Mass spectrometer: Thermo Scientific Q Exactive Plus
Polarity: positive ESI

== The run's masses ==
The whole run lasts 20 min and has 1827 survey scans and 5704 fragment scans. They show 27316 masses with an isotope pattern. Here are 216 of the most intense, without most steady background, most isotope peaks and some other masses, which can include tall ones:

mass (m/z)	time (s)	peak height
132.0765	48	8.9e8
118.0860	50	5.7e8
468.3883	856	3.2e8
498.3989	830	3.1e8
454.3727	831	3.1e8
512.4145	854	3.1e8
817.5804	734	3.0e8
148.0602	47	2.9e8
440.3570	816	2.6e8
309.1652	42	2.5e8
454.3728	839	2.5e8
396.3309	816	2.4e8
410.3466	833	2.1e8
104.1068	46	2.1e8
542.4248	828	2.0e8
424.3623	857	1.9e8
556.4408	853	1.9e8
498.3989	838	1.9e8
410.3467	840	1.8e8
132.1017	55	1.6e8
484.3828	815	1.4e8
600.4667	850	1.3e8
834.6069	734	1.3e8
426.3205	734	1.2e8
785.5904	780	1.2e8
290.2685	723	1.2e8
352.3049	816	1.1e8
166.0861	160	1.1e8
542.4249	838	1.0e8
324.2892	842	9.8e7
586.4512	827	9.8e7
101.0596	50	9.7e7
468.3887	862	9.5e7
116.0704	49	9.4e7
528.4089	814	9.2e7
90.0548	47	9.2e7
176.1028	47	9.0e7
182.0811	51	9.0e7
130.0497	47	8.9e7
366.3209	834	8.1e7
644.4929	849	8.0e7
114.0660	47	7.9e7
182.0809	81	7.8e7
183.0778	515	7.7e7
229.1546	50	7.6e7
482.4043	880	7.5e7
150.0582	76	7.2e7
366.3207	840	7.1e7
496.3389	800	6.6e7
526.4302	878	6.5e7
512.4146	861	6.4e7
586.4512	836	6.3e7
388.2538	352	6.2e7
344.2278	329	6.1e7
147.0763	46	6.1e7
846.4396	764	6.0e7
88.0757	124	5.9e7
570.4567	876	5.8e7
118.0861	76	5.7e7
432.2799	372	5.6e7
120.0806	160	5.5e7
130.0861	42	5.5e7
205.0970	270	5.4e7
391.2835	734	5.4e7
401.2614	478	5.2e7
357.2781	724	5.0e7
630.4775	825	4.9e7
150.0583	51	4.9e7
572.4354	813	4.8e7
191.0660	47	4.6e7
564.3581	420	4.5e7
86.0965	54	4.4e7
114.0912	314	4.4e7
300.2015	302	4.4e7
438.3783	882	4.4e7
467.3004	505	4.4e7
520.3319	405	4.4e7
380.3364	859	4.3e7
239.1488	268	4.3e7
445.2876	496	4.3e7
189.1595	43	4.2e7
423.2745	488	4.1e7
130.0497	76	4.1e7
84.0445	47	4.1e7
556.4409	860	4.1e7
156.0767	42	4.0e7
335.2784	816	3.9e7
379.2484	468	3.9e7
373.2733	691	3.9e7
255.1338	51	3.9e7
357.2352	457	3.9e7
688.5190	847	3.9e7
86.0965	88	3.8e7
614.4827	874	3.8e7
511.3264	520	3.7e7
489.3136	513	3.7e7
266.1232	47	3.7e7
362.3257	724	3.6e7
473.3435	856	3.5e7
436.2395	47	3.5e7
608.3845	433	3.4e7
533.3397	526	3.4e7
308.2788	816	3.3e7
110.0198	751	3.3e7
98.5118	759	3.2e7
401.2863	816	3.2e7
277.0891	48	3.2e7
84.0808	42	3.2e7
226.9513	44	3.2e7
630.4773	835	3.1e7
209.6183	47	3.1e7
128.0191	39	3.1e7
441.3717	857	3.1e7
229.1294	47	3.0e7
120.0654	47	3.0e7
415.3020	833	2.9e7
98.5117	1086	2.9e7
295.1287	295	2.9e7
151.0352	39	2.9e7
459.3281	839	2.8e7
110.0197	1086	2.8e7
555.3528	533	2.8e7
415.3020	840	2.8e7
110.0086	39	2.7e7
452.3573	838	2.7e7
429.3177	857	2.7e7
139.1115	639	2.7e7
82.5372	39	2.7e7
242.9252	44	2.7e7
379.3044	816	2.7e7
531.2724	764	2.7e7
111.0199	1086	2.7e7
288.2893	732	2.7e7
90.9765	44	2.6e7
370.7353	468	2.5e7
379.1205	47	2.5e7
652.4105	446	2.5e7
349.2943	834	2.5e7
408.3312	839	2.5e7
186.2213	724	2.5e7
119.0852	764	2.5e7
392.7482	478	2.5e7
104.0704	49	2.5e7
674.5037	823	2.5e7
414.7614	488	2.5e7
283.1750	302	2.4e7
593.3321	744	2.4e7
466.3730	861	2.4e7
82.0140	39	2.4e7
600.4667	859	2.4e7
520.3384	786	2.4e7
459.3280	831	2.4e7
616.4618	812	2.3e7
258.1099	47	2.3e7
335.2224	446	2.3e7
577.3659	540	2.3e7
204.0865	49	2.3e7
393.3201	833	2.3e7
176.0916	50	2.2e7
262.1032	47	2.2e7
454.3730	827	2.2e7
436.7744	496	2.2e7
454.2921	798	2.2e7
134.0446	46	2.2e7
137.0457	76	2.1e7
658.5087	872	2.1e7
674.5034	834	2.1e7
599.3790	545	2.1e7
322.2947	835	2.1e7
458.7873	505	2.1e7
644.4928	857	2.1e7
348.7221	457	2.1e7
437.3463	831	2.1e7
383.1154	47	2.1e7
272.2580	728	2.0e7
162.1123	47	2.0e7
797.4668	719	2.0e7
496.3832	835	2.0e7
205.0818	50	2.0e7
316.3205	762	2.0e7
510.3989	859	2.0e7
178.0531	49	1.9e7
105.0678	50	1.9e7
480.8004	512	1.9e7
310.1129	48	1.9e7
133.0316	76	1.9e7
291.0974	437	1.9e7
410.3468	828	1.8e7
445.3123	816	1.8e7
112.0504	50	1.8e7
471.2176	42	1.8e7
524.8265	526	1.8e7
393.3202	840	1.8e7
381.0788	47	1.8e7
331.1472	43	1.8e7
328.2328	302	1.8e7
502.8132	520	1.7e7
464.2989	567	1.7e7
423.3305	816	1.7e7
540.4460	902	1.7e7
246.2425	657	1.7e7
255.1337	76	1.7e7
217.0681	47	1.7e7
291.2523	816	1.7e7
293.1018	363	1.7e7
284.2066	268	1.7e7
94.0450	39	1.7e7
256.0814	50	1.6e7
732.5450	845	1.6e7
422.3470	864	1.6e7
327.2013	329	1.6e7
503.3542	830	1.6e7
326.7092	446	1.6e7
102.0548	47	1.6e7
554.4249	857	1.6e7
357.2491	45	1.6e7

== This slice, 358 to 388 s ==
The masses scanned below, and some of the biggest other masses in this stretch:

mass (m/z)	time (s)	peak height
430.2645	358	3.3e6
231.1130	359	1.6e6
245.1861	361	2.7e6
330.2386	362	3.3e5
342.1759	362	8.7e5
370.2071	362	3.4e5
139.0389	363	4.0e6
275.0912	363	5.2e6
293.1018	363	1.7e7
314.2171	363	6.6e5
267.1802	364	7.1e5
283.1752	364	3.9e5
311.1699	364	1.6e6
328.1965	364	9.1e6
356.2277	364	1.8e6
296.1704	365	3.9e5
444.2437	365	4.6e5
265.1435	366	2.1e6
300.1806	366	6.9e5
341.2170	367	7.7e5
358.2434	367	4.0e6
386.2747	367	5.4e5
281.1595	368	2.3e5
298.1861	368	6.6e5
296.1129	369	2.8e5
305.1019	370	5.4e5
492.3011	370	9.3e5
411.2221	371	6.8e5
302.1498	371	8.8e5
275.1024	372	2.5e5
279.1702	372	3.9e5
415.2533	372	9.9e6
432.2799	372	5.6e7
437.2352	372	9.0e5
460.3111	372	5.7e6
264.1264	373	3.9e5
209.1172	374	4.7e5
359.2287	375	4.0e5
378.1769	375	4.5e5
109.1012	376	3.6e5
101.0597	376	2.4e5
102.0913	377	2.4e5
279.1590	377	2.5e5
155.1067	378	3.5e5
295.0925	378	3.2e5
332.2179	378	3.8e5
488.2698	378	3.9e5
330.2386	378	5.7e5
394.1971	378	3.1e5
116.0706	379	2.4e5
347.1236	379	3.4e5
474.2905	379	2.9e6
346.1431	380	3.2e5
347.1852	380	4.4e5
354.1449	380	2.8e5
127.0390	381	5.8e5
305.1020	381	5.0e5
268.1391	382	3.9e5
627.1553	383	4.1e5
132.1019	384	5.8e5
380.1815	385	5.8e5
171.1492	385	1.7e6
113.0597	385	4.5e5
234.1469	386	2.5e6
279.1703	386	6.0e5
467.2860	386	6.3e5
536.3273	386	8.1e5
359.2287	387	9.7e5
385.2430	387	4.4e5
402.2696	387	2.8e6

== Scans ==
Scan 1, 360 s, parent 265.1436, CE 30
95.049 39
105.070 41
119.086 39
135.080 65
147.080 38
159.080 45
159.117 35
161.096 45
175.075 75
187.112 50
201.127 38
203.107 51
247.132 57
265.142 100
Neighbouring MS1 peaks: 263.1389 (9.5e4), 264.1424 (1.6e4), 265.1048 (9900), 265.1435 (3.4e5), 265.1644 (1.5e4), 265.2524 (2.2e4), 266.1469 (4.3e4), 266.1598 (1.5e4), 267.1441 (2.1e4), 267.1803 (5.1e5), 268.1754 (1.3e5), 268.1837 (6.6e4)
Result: Composition C15H21O4+; not identified further. Confidence 1.00.
Peaks: 95.049 = C6H7O+; 105.070 = C8H9+; 119.086 = C9H11+; 135.080 = C9H11O+; 147.080 = C10H11O+; 159.080 = C11H11O+; 159.117 = C12H15+; 161.096 = C11H13O+; 175.075 = C11H11O2+; 187.112 = C13H15O+; 201.127 = C14H17O+; 203.107 = C13H15O2+; 265.142 = precursor

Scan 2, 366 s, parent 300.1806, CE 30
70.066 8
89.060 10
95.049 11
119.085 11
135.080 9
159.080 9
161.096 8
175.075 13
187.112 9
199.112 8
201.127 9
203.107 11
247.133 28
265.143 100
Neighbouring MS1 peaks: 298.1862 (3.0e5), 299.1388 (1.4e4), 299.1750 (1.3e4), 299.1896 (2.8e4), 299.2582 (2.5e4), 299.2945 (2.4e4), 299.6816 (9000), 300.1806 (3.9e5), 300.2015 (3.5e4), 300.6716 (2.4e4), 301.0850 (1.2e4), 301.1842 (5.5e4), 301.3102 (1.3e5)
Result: C15H26NO5+; most likely C15H22O5 as [M+NH4]+. No structure assigned. Confidence 0.96.
Peaks: 89.060 = C4H9O2+; 95.049 = C6H7O+; 119.085 = C9H11+; 135.080 = C9H11O+; 159.080 = C11H11O+; 161.096 = C11H13O+; 187.112 = C13H15O+; 199.112 = C14H15O+; 201.127 = C14H17O+; 203.107 = C13H15O2+; 247.133 = C15H19O3+; 265.143 = C15H21O4+

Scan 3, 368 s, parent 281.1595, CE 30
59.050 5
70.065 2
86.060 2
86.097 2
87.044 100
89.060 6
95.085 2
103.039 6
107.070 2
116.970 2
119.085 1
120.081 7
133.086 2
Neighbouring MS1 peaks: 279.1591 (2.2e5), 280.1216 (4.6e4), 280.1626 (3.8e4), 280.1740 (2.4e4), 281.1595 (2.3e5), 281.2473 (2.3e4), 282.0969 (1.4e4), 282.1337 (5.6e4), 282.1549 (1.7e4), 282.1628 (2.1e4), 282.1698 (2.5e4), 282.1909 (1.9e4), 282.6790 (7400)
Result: C12H25O7+; most likely C12H24O7 as [M+H]+. No structure assigned. Confidence 0.97.
Candidates for C12H24O7 [M+H]+, with the chance of each: 0.20 CC(=O)OCCOCCOCCOCCOCCO (in silico); 0.80 something else
Peaks: 59.050 = C3H7O+; 87.044 = C4H7O2+; 89.060 = C4H9O2+; 103.039 = C4H7O3+

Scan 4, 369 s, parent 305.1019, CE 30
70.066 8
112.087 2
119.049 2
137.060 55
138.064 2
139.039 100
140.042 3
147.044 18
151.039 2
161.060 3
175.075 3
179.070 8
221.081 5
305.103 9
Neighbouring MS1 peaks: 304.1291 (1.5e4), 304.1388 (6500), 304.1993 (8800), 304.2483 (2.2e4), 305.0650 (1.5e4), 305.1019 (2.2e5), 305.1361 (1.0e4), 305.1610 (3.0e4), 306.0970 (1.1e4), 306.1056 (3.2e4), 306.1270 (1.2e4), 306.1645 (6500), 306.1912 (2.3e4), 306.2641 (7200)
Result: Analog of 3`,4,4`,5,7-Pentahydroxyflavan (Oc1cc(O)c2c(c1)OC(c1ccc(O)c(O)c1)CC2O); mass difference +14.0157, +CH2. So [M+H]+ of C16H16O6. Probably one more CH2 (methylated form or homolog); the site is not known. Treat the relationship as a lead only.
Peaks: 119.049 = C8H7O+; 137.060 = C8H9O2+; 139.039 = C7H7O3+; 147.044 = C9H7O2+; 151.039 = C8H7O3+; 161.060 = C10H9O2+; 175.075 = C11H11O2+; 179.070 = C10H11O3+; 221.081 = C12H13O4+; 305.103 = precursor

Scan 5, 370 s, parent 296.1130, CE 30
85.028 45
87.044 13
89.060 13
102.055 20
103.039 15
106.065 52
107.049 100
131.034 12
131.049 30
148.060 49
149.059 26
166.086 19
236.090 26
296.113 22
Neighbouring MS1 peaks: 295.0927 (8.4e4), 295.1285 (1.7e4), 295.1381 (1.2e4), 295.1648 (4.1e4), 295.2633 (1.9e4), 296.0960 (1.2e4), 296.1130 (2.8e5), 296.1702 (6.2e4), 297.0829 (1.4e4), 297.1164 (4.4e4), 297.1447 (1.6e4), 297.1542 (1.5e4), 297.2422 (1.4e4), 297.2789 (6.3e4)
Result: C14H18NO6+; most likely C14H17NO6 as [M+H]+. No structure assigned. Confidence 0.88.
Peaks: 85.028 = C4H5O2+; 87.044 = C4H7O2+; 89.060 = C4H9O2+; 102.055 = C4H8NO2+; 103.039 = C4H7O3+; 106.065 = C7H8N+; 107.049 = C7H7O+; 131.034 = C5H7O4+; 131.049 = C9H7O+; 148.060 = C5H10NO4+; 149.059 = C9H9O2+; 166.086 = C9H12NO2+; 296.113 = precursor

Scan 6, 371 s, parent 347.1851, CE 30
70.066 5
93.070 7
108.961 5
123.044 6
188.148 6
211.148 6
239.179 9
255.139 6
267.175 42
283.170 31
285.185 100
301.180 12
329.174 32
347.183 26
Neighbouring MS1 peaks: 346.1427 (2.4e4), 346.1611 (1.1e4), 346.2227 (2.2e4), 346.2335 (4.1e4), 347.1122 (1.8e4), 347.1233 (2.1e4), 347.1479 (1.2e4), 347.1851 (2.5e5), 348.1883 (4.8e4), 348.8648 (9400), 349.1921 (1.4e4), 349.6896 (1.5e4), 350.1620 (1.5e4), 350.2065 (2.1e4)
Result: Composition C20H27O5+; not identified further. Confidence 1.00.
Peaks: 93.070 = C7H9+; 123.044 = C7H7O2+; 211.148 = C16H19+; 239.179 = C18H23+; 255.139 = C17H19O2+; 267.175 = C19H23O+; 285.185 = C19H25O2+; 301.180 = C19H25O3+; 329.174 = C20H25O4+; 347.183 = precursor

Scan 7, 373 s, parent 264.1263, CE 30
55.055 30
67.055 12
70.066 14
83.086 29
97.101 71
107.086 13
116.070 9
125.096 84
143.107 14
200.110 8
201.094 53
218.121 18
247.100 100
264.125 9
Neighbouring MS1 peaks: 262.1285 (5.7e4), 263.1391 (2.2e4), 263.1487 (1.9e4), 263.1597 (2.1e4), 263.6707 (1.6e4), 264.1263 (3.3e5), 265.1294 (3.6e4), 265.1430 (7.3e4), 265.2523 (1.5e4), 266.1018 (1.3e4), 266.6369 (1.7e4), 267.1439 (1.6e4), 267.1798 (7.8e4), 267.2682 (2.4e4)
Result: C11H22NO4S+; most likely C11H21NO4S as [M+H]+. No structure assigned. Confidence 0.99. Class: Carboxylic acids and derivatives.
Candidates for C11H21NO4S [M+H]+, with the chance of each: 0.28 8-(2-amino-2-carboxyethyl)sulfanyloctanoic acid, NC(CSCCCCCCCC(=O)O)C(=O)O; 0.05 CCCCCC(CC(=O)O)SCC(N)C(=O)O (in silico); 0.67 something else
Peaks: 55.055 = C4H7+; 67.055 = C5H7+; 70.066 = C4H8N+; 83.086 = C6H11+; 97.101 = C7H13+; 107.086 = C8H11+; 116.070 = C5H10NO2+; 125.096 = C8H13O+; 143.107 = C8H15O2+; 200.110 = C10H18NOS+; 201.094 = C10H17O2S+; 218.121 = C10H20NO2S+; 247.100 = C11H19O4S+; 264.125 = precursor

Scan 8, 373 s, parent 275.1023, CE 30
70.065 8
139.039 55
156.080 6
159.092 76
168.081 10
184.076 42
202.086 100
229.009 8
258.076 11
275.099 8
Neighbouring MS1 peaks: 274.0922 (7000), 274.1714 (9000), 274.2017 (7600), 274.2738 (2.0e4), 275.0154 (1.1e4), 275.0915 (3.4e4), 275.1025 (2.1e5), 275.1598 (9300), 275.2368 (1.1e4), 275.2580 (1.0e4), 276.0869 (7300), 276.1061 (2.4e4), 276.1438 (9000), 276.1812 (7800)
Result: Level 4: C14H14N2O4 | [M+H]+.
Peaks: 70.065 = C4H8N+; 139.039 = C7H7O3+; 156.080 = C11H10N+; 159.092 = C10H11N2+; 168.081 = C12H10N+; 184.076 = C12H10NO+; 202.086 = C12H12NO2+; 258.076 = C14H12NO4+; 275.099 = precursor

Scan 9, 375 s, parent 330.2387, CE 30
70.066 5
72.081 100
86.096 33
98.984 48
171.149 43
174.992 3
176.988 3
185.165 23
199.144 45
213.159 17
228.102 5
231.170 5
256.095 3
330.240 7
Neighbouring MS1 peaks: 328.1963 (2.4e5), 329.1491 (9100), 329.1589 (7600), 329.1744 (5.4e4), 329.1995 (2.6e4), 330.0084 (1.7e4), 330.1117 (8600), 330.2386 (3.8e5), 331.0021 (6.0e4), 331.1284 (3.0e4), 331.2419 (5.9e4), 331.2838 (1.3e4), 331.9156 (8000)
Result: C16H32N3O4+; most likely C16H31N3O4 as [M+H]+. No structure assigned. Confidence 0.98.
Candidates for C16H31N3O4 [M+H]+, with the chance of each: 0.06 Val-Val-Ile, CCC(C)C(NC(=O)C(NC(=O)C(N)C(C)C)C(C)C)C(=O)O; 0.04 Val-Val-Leu, CC(C)CC(NC(=O)C(NC(=O)C(N)C(C)C)C(C)C)C(=O)O; 0.90 something else
Peaks: 70.066 = C4H8N+; 72.081 = C4H10N+; 86.096 = C5H12N+; 171.149 = C9H19N2O+; 185.165 = C10H21N2O+; 199.144 = C10H19N2O2+; 213.159 = C11H21N2O2+; 231.170 = C11H23N2O3+; 330.240 = precursor

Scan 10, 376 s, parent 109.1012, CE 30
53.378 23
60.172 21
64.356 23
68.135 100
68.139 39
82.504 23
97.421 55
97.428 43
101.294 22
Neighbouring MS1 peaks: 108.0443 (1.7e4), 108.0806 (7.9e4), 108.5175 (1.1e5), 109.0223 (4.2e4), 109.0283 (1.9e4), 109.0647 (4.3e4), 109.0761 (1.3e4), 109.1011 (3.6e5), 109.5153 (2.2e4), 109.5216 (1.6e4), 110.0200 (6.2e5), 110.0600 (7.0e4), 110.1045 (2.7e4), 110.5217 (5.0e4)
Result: Composition C8H13+; not identified further. Possibly formed in the source. Some main peaks are unassigned, so the spectrum may be mixed.

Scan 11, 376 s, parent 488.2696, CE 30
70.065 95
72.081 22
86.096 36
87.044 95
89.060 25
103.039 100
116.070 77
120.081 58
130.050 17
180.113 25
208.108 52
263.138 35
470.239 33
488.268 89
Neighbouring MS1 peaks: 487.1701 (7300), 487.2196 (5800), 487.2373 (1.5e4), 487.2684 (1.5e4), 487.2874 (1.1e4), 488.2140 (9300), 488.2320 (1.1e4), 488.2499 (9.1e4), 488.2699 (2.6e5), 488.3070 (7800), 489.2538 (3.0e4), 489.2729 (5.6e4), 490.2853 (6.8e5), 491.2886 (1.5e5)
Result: Tentative composition C20H42NO12+. Confidence 0.78.
Peaks: 87.044 = C4H7O2+; 89.060 = C4H9O2+; 103.039 = C4H7O3+; 208.108 = C12H16O3+•; 488.268 = precursor

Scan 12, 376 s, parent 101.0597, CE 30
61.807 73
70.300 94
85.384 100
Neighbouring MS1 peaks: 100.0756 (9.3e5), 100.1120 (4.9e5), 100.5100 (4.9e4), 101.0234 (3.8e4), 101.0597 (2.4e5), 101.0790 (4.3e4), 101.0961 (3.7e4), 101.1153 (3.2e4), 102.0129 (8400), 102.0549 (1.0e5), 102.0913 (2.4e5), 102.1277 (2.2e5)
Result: Tentative composition C5H9O2+. A better scan would help confirm this. Some main peaks are unassigned, so the spectrum may be mixed.

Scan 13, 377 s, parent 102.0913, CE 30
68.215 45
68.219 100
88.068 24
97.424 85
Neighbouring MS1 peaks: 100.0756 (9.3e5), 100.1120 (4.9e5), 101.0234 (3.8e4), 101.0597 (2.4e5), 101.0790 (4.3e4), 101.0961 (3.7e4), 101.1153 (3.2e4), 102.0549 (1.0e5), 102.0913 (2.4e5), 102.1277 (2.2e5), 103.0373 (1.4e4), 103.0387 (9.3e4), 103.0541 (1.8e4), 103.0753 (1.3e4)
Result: Tentative composition C5H12NO+. This ion alone may not settle the call. Some main peaks are unassigned, so the spectrum may be mixed. The spectrum may be mixed.

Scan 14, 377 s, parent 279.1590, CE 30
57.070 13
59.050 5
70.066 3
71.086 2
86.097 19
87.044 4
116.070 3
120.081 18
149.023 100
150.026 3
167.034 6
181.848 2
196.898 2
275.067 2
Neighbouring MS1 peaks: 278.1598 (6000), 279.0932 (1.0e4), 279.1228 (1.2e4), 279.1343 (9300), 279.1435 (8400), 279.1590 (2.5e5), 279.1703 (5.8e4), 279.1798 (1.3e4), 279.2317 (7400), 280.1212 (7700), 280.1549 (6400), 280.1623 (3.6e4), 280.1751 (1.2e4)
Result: By mass alone: 120.081 C8H10N+, 86.097 C5H12N+, 57.070 C4H9+. Commonly read as 120.081 (phenylalanine immonium), 86.097 (leucine or isoleucine immonium), though other structures fit.

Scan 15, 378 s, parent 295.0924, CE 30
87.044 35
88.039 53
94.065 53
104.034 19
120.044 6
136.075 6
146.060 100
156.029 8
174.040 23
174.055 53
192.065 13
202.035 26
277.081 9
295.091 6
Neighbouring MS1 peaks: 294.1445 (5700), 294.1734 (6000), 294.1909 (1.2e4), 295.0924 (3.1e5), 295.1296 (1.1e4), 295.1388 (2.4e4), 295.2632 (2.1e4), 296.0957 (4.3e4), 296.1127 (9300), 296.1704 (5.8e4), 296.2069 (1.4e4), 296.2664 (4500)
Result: Level 3: related to the [M+H]+ ion of a known compound, CC(=O)NC(CC(=O)c1ccccc1N)C(=O)O, with +CO2 (+43.9898 Da). So [M+H]+ of C13H14N2O6. Likely change: a carboxyl group added. The formula is firmer than the structure.
Peaks: 88.039 = C3H6NO2+; 94.065 = C6H8N+; 104.034 = C3H6NO3+; 120.044 = C7H6NO+; 136.075 = C8H10NO+; 146.060 = C9H8NO+; 174.040 = C6H8NO5+; 174.055 = C10H8NO2+; 192.065 = C10H10NO3+; 202.035 = C7H8NO6+; 277.081 = C13H13N2O5+; 295.091 = precursor

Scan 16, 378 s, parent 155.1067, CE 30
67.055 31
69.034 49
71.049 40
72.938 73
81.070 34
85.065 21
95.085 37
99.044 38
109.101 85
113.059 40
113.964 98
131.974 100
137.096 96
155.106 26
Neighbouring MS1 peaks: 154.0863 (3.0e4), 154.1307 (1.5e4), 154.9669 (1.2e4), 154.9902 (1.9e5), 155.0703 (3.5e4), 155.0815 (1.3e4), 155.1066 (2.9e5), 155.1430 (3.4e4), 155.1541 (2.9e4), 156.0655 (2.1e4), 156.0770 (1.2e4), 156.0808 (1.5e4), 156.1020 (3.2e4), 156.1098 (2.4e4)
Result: C9H15O2+; most likely C9H14O2 as [M+H]+. No structure assigned. Confidence 0.84. The spectrum may be mixed.
Peaks: 67.055 = C5H7+; 69.034 = C4H5O+; 71.049 = C4H7O+; 81.070 = C6H9+; 85.065 = C5H9O+; 95.085 = C7H11+; 99.044 = C5H7O2+; 109.101 = C8H13+; 113.059 = C6H9O2+; 137.096 = C9H13O+; 155.106 = precursor

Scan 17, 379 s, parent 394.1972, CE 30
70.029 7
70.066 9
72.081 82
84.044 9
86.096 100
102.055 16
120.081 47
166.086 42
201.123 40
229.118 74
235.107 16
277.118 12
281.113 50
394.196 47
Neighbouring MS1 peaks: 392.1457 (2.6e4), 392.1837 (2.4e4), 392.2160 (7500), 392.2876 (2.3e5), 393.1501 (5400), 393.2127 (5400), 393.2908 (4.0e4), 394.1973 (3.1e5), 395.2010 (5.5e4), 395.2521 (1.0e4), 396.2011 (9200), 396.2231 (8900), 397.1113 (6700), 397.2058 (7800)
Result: Tentatively Val-Glu-Phe, CC(C)C(N)C(=O)NC(CCC(=O)O)C(=O)NC(Cc1ccccc1)C(=O)O or a related isomer (C19H27N3O6, [M+H]+). Confidence 0.69.
Peaks: 70.029 = C3H4NO+; 70.066 = C4H8N+; 72.081 = C4H10N+; 84.044 = C4H6NO+; 86.096 = C5H12N+; 102.055 = C4H8NO2+; 120.081 = C8H10N+; 166.086 = C9H12NO2+; 201.123 = C9H17N2O3+; 229.118 = C10H17N2O4+; 235.107 = C12H15N2O3+; 277.118 = C14H17N2O4+; 281.113 = C13H17N2O5+; 394.196 = precursor

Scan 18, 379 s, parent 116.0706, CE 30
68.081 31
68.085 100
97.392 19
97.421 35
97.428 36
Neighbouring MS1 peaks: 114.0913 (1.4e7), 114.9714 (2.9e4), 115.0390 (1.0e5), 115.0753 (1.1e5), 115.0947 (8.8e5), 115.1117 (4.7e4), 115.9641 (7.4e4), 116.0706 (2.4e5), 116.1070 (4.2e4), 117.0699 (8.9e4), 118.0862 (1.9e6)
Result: Tentative composition C5H10NO2+. A better scan would help confirm this. Some main peaks are unassigned, so the spectrum may be mixed.

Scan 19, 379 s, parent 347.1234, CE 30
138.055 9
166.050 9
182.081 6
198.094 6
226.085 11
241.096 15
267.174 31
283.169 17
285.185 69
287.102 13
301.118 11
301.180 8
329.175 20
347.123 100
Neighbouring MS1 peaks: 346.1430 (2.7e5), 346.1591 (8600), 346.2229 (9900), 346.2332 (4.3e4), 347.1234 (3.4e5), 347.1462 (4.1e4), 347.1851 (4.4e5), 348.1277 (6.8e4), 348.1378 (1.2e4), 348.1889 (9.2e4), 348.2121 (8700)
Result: Composition C17H19N2O6+; not identified further. A better scan would help confirm this. The spectrum may be mixed.

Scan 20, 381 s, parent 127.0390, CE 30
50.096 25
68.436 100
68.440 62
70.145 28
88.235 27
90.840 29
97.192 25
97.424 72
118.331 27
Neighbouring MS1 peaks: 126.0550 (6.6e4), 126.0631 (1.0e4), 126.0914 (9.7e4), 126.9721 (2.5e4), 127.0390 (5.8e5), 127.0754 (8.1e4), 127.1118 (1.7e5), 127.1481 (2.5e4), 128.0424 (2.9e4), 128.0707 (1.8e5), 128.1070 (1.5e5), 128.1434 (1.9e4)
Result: Tentative composition C6H7O3+. This ion alone may not settle the call. Some main peaks are unassigned, so the spectrum may be mixed.

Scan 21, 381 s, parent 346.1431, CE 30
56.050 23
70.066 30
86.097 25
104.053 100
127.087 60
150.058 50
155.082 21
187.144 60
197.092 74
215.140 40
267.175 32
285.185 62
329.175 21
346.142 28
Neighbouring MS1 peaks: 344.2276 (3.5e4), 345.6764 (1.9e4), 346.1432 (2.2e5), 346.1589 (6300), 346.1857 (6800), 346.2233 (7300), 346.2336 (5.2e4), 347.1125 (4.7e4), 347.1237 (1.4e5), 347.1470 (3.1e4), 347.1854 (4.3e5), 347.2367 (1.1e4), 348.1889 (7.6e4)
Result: By mass alone: 155.082 C7H11N2O2+, 127.087 C6H11N2O+, 86.097 C5H12N+, 70.066 C4H8N+. Commonly read as 86.097 (leucine or isoleucine immonium), 70.066 (proline immonium), though other structures fit.

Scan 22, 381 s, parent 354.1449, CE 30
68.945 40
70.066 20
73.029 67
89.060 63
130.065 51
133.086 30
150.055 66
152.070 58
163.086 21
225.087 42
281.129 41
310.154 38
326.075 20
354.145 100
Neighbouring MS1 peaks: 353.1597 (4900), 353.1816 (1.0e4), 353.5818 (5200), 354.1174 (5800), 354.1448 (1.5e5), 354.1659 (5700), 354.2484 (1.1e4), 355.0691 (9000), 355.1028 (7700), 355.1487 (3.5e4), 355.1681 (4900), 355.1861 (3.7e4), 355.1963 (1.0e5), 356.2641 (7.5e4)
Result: C19H20N3O4+; most likely C19H19N3O4 as [M+H]+. No structure assigned. Confidence 0.74.
Candidates for C19H19N3O4 [M+H]+, with the chance of each: 0.43 Cc1ncc(CO)c(C2NC(C(=O)O)Cc3c2[nH]c2ccccc32)c1O; 0.06 Cc1ncc(CO)c(C=NC(Cc2c[nH]c3ccccc23)C(=O)O)c1O; 0.06 O=C(O)C1=CC(=CC=NC(Cc2c[nH]c3ccccc23)C(=O)O)CCN1; 0.45 something else
Peaks: 70.066 = C4H8N+; 73.029 = C3H5O2+; 130.065 = C9H8N+; 150.055 = C8H8NO2+; 152.070 = C8H10NO2+; 163.086 = C9H11N2O+; 225.087 = C10H13N2O4+; 281.129 = C17H17N2O2+; 310.154 = C18H20N3O2+; 354.145 = precursor

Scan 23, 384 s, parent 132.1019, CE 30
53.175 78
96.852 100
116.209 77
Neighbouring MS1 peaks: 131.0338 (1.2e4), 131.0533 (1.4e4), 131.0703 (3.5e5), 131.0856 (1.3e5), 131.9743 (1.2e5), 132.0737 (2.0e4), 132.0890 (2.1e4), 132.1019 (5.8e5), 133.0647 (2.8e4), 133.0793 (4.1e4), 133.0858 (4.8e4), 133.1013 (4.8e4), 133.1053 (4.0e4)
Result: Composition C6H14NO2+; not identified further. A better scan would help confirm this. Some main peaks are unassigned, so the spectrum may be mixed.

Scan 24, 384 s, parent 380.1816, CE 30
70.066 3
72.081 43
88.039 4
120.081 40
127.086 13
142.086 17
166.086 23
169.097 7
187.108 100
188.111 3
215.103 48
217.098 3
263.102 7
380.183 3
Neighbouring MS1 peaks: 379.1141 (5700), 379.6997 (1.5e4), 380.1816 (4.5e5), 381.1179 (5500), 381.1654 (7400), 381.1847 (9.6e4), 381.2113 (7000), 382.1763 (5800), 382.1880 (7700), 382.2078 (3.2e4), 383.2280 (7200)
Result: Likely Asp-Val-Phe, CC(C)C(NC(=O)C(N)CC(=O)O)C(=O)NC(Cc1ccccc1)C(=O)O or a close isomer (C18H25N3O6, [M+H]+). Confidence 0.70. Class: Polypeptides.
Peaks: 72.081 = C4H10N+; 120.081 = C8H10N+; 127.086 = C6H11N2O+; 142.086 = C7H12NO2+; 166.086 = C9H12NO2+; 169.097 = C8H13N2O2+; 187.108 = C8H15N2O3+; 215.103 = C9H15N2O4+; 263.102 = C13H15N2O4+; 380.183 = precursor

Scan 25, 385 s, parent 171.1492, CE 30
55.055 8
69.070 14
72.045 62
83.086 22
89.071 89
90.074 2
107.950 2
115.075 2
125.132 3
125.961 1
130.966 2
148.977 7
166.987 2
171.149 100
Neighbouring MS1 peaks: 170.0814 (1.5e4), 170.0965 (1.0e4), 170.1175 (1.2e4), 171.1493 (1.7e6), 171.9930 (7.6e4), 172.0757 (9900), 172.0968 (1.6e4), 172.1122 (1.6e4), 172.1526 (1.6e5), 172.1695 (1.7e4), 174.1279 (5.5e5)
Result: C9H19N2O+; most likely C9H18N2O as [M+H]+. No structure assigned. Confidence 0.89.
Candidates for C9H18N2O [M+H]+, with the chance of each: 0.28 3-Cyclohexyl-1,1-dimethylurea, CN(C)C(=O)NC1CCCCC1; 0.72 something else
Peaks: 55.055 = C4H7+; 69.070 = C5H9+; 72.045 = C3H6NO+; 83.086 = C6H11+; 89.071 = C3H9N2O+; 171.149 = precursor

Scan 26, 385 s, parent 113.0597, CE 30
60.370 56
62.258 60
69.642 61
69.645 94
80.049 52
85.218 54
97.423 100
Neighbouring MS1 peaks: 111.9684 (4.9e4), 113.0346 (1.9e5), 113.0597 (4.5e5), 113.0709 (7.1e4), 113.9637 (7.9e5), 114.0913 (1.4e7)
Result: Tentative composition C6H9O2+. A better scan would help confirm this. Some main peaks are unassigned, so the spectrum may be mixed.

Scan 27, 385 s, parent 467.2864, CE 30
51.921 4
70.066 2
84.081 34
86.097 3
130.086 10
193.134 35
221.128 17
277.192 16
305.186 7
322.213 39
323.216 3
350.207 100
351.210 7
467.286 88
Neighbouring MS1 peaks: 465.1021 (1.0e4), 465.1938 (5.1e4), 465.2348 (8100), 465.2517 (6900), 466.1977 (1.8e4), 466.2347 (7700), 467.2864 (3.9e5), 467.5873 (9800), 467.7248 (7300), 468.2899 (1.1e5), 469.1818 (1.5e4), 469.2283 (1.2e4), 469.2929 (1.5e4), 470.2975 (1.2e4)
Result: By mass alone: 130.086 C6H12NO2+, 84.081 C5H10N+. Commonly read as 84.081 (lysine or pipecolate immonium), though other structures fit. Formula candidates: C23H39N4O6+, score 0.34.

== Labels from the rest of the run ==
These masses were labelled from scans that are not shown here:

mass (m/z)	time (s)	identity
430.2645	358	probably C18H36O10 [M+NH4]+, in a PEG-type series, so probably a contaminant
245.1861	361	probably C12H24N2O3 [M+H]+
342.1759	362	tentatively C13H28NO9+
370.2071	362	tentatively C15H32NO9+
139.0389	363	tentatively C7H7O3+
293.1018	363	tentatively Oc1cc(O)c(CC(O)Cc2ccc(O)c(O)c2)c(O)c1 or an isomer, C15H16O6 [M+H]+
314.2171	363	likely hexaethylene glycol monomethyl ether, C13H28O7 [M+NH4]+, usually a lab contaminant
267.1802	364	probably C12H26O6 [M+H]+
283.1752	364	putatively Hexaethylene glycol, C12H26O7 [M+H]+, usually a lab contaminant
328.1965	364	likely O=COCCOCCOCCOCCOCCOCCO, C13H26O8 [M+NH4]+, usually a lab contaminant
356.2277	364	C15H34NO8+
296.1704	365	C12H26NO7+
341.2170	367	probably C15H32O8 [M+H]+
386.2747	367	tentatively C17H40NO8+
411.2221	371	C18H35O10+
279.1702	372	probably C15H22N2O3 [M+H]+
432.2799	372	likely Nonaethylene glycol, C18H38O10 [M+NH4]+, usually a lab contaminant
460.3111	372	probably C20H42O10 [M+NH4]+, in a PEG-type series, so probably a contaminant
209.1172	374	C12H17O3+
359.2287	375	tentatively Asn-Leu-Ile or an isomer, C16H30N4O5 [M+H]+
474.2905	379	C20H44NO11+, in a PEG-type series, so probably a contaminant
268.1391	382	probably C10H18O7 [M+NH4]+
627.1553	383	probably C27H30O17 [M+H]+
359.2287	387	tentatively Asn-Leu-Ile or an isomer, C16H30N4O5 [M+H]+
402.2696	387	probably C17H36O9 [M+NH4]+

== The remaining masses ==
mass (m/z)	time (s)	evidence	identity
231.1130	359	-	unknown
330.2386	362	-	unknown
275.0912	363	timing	probably [M+H-H2O]+ of the molecule that gives 293.1018 (tentatively Oc1cc(O)c(CC(O)Cc2ccc(O)c(O)c2)c(O)c1 or an isomer)
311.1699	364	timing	probably [M+H]+ of the molecule that gives 328.1965 (likely O=COCCOCCOCCOCCOCCOCCO), usually a lab contaminant
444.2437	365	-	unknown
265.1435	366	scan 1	C15H21O4+
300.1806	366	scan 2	probably C15H22O5 [M+NH4]+
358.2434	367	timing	probably [M+NH4]+ of the molecule that gives 341.2170 (C15H32O8)
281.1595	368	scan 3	probably C12H24O7 [M+H]+
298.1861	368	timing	probably [M+NH4]+ of the molecule that gives 281.1595 (C12H24O7)
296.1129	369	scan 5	probably C14H17NO6 [M+H]+
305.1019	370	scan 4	probably C16H16O6 [M+H]+
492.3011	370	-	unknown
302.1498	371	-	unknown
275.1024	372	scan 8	probably C14H14N2O4 [M+H]+
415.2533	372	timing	probably [M+H]+ of the molecule that gives 432.2799 (likely Nonaethylene glycol), usually a lab contaminant
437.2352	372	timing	probably [M+Na]+ of the molecule that gives 432.2799 (likely Nonaethylene glycol), usually a lab contaminant
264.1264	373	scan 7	probably C11H21NO4S [M+H]+
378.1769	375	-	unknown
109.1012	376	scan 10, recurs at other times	probably C8H13+ (the spectrum may be mixed) (perhaps background, or a peak's tail)
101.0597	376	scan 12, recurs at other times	tentatively C5H9O2+ (the spectrum may be mixed) (perhaps background, or a peak's tail)
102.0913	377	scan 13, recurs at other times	tentatively C5H12NO+ (the spectrum may be mixed) (perhaps background, or a peak's tail)
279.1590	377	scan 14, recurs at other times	unknown (perhaps background, or a peak's tail)
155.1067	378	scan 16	probably C9H14O2 [M+H]+ (the spectrum may be mixed)
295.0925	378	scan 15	probably C13H14N2O6 [M+H]+
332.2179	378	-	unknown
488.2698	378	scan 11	tentatively C20H42NO12+
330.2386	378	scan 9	probably C16H31N3O4 [M+H]+
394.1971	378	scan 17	tentatively Val-Glu-Phe or an isomer, C19H27N3O6 [M+H]+
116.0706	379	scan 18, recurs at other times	tentatively C5H10NO2+ (the spectrum may be mixed) (perhaps background, or a peak's tail)
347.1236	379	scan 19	probably C17H19N2O6+ (the spectrum may be mixed)
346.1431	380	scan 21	unknown
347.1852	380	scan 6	C20H27O5+
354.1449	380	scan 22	probably C19H19N3O4 [M+H]+
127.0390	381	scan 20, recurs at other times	tentatively C6H7O3+ (the spectrum may be mixed) (perhaps background, or a peak's tail)
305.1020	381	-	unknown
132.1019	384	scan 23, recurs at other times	probably C6H14NO2+ (the spectrum may be mixed) (perhaps background, or a peak's tail)
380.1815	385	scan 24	likely Asp-Val-Phe or an isomer, C18H25N3O6 [M+H]+
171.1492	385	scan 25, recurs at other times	probably C9H18N2O [M+H]+ (perhaps background, or a peak's tail)
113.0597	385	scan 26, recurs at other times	tentatively C6H9O2+ (the spectrum may be mixed) (perhaps background, or a peak's tail)
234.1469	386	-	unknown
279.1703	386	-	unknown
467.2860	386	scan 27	unknown
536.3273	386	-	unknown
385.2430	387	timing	probably [M+H]+ of the molecule that gives 402.2696 (C17H36O9)

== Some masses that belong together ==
- At 363 s, 2 masses probably come from one molecule, tentatively Oc1cc(O)c(CC(O)Cc2ccc(O)c(O)c2)c(O)c1 or an isomer (C15H16O6): 293.1018 [M+H]+ and 275.0912 [M+H-H2O]+.
- At 364 s, 2 masses probably come from one molecule, likely O=COCCOCCOCCOCCOCCOCCO (C13H26O8), usually a lab contaminant: 328.1965 [M+NH4]+ and 311.1699 [M+H]+.
- At 367 s, 2 masses probably come from one molecule, C15H32O8: 341.2170 [M+H]+ and 358.2434 [M+NH4]+.
- At 368 s, 2 masses probably come from one molecule, C12H24O7: 281.1595 [M+H]+ and 298.1861 [M+NH4]+.
- At 372 s, 3 masses probably come from one molecule, likely Nonaethylene glycol (C18H38O10), usually a lab contaminant: 432.2799 [M+NH4]+, 415.2533 [M+H]+ and 437.2352 [M+Na]+.
- At 387 s, 2 masses probably come from one molecule, C17H36O9: 402.2696 [M+NH4]+ and 385.2430 [M+H]+.